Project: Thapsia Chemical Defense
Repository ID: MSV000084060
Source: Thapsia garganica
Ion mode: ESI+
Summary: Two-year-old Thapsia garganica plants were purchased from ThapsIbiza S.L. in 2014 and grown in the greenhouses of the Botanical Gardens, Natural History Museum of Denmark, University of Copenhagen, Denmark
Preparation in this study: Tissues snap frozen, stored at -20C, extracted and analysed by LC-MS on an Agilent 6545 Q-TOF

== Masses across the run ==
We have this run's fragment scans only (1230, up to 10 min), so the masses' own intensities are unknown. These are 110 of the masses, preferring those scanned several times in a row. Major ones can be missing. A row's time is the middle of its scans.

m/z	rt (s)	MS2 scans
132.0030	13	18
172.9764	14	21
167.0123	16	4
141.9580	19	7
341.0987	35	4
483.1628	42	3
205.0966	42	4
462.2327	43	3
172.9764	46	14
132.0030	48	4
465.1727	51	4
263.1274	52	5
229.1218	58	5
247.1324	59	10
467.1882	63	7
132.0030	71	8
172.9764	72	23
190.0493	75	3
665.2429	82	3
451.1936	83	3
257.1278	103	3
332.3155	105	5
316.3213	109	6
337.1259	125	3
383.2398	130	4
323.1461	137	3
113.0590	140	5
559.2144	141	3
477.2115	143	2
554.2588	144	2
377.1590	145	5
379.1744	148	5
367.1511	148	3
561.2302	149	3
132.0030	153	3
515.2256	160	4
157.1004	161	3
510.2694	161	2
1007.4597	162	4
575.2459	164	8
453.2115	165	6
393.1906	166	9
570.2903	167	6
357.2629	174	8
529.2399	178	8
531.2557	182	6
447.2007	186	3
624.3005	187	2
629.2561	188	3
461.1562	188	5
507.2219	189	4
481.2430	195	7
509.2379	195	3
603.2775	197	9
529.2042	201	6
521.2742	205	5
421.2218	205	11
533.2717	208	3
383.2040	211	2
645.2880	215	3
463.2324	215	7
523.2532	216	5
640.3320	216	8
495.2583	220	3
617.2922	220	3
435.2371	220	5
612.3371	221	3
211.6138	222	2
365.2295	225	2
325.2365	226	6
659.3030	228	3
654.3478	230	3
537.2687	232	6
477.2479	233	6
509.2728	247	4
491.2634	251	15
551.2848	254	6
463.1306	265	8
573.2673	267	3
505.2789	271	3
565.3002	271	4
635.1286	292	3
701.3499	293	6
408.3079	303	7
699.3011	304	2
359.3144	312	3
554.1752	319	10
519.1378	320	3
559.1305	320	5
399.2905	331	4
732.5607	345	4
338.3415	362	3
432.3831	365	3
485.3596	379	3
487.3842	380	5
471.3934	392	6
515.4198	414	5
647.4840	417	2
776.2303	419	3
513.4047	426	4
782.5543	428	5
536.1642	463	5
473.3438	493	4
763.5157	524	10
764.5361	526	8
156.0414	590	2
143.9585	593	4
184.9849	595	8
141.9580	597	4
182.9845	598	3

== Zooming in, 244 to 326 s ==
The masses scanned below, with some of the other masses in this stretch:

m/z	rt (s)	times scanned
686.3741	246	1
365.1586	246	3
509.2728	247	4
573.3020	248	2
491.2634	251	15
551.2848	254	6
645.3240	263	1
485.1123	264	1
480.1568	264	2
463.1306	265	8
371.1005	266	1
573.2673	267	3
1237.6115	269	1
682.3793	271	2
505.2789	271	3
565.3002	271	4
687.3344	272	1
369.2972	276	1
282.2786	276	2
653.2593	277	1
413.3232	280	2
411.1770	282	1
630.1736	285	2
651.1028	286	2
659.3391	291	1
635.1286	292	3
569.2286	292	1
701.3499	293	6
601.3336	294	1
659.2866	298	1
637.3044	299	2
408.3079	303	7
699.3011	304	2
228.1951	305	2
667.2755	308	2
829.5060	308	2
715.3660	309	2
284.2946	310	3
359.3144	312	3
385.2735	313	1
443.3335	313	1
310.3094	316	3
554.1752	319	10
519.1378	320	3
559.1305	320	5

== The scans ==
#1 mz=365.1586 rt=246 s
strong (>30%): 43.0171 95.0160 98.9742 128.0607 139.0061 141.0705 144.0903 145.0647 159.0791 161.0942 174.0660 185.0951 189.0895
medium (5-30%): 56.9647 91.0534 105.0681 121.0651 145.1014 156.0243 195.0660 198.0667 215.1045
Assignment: Best ion formula, uncertain: C19H25O7+. Possibly formed in the source. Estimated probability 0.85.
Assigned peaks: 43.0171: C2H3O+; 91.0534: C7H7+; 121.0651: C8H9O+; 128.0607: C10H8+•; 141.0705: C11H9+; 145.0647: C10H9O+; 145.1014: C11H13+; 159.0791: C11H11O+; 174.0660: C11H10O2+•; 185.0951: C13H13O+; 189.0895: C12H13O2+; 195.0660: C10H11O4+; 198.0667: C13H10O2+•; 215.1045: C14H15O2+

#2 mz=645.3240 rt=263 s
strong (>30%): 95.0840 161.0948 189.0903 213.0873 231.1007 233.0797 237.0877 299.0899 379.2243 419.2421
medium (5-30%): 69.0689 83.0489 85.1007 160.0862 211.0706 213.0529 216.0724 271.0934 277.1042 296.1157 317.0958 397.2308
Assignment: Likely formula C33H50O11 ([M+Na]+, ion C33H50NaO11+). A better scan would help confirm this. Estimated probability 0.71.
Assigned peaks: 69.0689: C5H9+; 83.0489: C5H7O+; 85.1007: C6H13+; 161.0948: C11H13O+; 189.0903: C12H13O2+; 213.0873: C12H14NaO2+; 231.1007: C14H15O3+; 233.0797: C13H13O4+; 237.0877: C14H14NaO2+; 271.0934: C14H16NaO4+; 317.0958: C24H13O+; 397.2308: C23H34NaO4+

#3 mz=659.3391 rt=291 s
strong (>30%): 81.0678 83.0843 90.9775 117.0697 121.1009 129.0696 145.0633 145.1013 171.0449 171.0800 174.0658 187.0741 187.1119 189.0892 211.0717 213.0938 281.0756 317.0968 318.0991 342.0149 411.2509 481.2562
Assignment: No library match. No formula scored well. Low-mass fragments fit 145.1013 C11H13+, 129.0696 C10H9+, 121.1009 C9H13+, 117.0697 C9H9+, 83.0843 C6H11+.

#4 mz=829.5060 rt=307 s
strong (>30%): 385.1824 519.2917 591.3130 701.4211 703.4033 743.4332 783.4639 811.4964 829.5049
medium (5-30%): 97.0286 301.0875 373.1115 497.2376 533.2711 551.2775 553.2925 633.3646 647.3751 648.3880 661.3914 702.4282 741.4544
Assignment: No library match. No formula scored well. Mass differences fit H2O to 811.4964, C2H6O to 783.4639.

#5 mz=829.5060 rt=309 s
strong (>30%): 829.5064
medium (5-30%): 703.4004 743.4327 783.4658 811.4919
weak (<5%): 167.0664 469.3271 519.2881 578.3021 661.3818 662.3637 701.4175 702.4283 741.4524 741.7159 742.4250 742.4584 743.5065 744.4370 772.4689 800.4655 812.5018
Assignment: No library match. No formula scored well. Mass differences fit H2O to 811.4919, C2H6O to 783.4658.

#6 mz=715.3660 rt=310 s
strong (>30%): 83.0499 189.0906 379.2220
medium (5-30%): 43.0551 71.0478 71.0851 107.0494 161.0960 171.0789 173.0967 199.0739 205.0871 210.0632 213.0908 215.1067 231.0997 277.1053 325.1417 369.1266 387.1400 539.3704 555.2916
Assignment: Likely formula C37H56O12 ([M+Na]+, ion C37H56NaO12+). A better scan would help confirm this. Estimated probability 0.91.
Assigned peaks: 43.0551: C3H7+; 71.0478: C4H7O+; 71.0851: C5H11+; 83.0499: C5H7O+; 107.0494: C7H7O+; 161.0960: C11H13O+; 171.0789: C12H11O+; 173.0967: C12H13O+; 189.0906: C12H13O2+; 199.0739: C13H11O2+; 210.0632: C12H11NaO2+•; 213.0908: C14H13O2+; 215.1067: C14H15O2+; 379.2220: C23H32NaO3+

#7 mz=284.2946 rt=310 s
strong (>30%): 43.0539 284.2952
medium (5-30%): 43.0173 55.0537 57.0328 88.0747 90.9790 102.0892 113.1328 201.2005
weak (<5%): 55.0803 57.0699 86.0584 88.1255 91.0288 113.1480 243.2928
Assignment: Likely formula C18H37NO ([M+H]+, ion C18H38NO+). Estimated probability 0.89.
Assigned peaks: 43.0173: C2H3O+; 43.0539: C3H7+; 55.0537: C4H7+; 57.0328: C3H5O+; 57.0699: C4H9+; 88.0747: C4H10NO+; 113.1328: C8H17+; 284.2952: precursor

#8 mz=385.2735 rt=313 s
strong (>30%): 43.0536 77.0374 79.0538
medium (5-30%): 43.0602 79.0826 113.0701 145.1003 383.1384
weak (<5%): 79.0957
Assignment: Best ion formula, uncertain: C25H37O3+. Estimated probability 0.73.
Ranked candidates for C25H36O3 [M+H]+: CCCC(C)C(=O)OC1CCC2C3CCC4=CC(=O)C=CC4(C)C3CCC12C (25%); CC12CCC3C4CCC(O)(C#CC5CC5)CC4CCC3C1CCC2C(=O)CO (6%); not listed (69%)
Assigned peaks: 43.0536: C3H7+; 77.0374: C6H5+; 79.0538: C6H7+; 145.1003: C11H13+

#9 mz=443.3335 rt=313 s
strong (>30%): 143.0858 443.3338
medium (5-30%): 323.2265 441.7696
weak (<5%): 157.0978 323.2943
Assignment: Best ion formula, uncertain: C23H48NaO6+. A better scan would help confirm this.

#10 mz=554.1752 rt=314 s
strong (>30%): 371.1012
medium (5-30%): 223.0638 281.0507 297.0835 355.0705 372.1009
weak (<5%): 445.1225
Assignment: Reads as siloxane background ion. Estimated probability 0.95.

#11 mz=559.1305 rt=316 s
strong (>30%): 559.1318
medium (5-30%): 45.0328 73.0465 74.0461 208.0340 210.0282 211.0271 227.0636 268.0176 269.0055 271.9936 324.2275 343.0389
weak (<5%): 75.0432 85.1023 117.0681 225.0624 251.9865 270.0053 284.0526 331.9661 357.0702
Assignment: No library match. No formula scored well. Low-mass fragments fit 75.0432 C3H7O2+, 45.0328 C2H5O+.

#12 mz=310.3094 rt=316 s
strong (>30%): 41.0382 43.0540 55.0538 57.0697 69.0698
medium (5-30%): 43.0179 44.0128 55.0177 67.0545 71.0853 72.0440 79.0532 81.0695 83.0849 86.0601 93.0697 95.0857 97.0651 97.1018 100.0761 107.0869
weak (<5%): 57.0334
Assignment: A weak lead: FA 20:1 amide, C20H39NO, [M+H]+. Estimated probability 0.54.
Assigned peaks: 41.0382: C3H5+; 43.0179: C2H3O+; 43.0540: C3H7+; 44.0128: CH2NO+; 55.0177: C3H3O+; 55.0538: C4H7+; 57.0334: C3H5O+; 57.0697: C4H9+; 67.0545: C5H7+; 69.0698: C5H9+; 71.0853: C5H11+; 72.0440: C3H6NO+; 79.0532: C6H7+; 81.0695: C6H9+; 83.0849: C6H11+; 86.0601: C4H8NO+; 93.0697: C7H9+; 95.0857: C7H11+; 97.0651: C6H9O+; 97.1018: C7H13+; 100.0761: C5H10NO+

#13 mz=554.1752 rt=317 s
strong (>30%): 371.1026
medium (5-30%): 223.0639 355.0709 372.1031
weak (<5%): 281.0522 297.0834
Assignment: Reads as siloxane background ion. Estimated probability 0.95.

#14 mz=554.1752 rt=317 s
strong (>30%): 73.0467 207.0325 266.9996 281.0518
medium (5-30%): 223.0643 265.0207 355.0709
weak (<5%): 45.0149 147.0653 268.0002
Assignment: Reads as siloxane background ion. Estimated probability 0.95.

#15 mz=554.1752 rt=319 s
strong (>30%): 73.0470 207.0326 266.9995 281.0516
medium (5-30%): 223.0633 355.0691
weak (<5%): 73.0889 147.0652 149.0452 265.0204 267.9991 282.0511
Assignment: Reads as siloxane background ion. Estimated probability 0.95.

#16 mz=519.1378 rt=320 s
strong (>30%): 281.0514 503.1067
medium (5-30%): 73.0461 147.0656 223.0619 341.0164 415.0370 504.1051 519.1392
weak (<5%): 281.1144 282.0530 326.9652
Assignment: Reads as siloxane background ion. Estimated probability 0.95.

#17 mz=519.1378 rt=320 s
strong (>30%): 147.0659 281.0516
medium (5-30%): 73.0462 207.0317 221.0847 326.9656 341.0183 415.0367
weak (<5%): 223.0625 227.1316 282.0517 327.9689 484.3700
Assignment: Reads as siloxane background ion. Estimated probability 0.95.

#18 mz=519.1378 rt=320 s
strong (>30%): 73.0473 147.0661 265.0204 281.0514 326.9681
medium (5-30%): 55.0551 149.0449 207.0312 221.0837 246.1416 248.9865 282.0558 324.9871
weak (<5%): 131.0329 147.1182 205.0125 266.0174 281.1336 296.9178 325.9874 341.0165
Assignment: Reads as siloxane background ion. Estimated probability 0.95.

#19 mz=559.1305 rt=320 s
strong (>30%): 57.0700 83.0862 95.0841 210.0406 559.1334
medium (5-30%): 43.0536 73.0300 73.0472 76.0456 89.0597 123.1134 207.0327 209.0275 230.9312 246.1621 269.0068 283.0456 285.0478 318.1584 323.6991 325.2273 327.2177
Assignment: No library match. No formula scored well. Low-mass fragments fit 89.0597 C4H9O2+, 83.0862 C6H11+, 57.0700 C4H9+, 43.0536 C3H7+.

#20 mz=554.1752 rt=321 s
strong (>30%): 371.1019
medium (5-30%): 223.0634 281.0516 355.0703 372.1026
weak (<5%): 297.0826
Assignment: Reads as siloxane background ion. Estimated probability 0.95.

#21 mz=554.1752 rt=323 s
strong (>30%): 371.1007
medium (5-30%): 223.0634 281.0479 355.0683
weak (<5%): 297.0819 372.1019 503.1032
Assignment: Reads as siloxane background ion. Estimated probability 0.95.

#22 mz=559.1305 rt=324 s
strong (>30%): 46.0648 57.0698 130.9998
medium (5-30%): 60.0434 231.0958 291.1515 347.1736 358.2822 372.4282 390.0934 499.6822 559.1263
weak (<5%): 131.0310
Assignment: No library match. No formula scored well. Low-mass fragments fit 60.0434 C2H6NO+, 57.0698 C4H9+, 46.0648 C2H8N+.

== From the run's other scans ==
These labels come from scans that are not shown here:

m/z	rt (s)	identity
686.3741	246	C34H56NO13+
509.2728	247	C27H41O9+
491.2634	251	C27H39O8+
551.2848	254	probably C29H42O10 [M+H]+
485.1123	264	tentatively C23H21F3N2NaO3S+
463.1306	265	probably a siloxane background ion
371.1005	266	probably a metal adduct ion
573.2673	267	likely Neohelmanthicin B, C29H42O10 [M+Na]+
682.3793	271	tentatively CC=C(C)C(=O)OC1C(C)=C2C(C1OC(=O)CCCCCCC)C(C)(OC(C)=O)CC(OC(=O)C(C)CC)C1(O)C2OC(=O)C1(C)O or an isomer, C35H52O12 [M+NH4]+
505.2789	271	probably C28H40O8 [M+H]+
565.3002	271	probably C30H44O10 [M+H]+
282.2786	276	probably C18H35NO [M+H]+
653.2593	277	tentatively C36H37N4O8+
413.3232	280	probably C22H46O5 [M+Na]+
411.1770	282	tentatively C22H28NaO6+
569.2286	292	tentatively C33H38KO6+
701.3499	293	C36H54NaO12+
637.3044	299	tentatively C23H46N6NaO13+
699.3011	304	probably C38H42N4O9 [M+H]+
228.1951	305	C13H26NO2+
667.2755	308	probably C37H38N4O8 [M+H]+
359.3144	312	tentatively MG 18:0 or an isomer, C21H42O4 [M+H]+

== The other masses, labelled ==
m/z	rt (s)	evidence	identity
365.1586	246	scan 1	tentatively C19H25O7+
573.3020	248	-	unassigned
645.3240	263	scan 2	probably C33H50O11 [M+Na]+
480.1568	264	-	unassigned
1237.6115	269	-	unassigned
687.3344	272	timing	probably [M+Na]+ of the molecule that gives 682.3793 (C35H52O12)
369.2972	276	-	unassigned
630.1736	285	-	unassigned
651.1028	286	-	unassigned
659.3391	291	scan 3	unassigned
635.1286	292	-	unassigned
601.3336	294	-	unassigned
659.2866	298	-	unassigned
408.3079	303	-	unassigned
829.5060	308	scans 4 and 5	unassigned
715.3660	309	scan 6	probably C37H56O12 [M+Na]+
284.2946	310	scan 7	probably C18H37NO [M+H]+
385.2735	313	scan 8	tentatively C25H37O3+
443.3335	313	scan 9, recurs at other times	tentatively C23H48NaO6+ (perhaps background, or a peak's tail)
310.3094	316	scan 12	tentatively FA 20:1 amide, C20H39NO [M+H]+
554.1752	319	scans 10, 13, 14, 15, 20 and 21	probably a siloxane background ion
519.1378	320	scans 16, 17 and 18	probably a siloxane background ion
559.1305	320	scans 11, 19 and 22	unassigned

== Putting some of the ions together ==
- At 271 s, 2 masses probably come from one molecule, tentatively CC=C(C)C(=O)OC1C(C)=C2C(C1OC(=O)CCCCCCC)C(C)(OC(C)=O)CC(OC(=O)C(C)CC)C1(O)C2OC(=O)C1(C)O or an isomer (C35H52O12): 682.3793 [M+NH4]+ and 687.3344 [M+Na]+.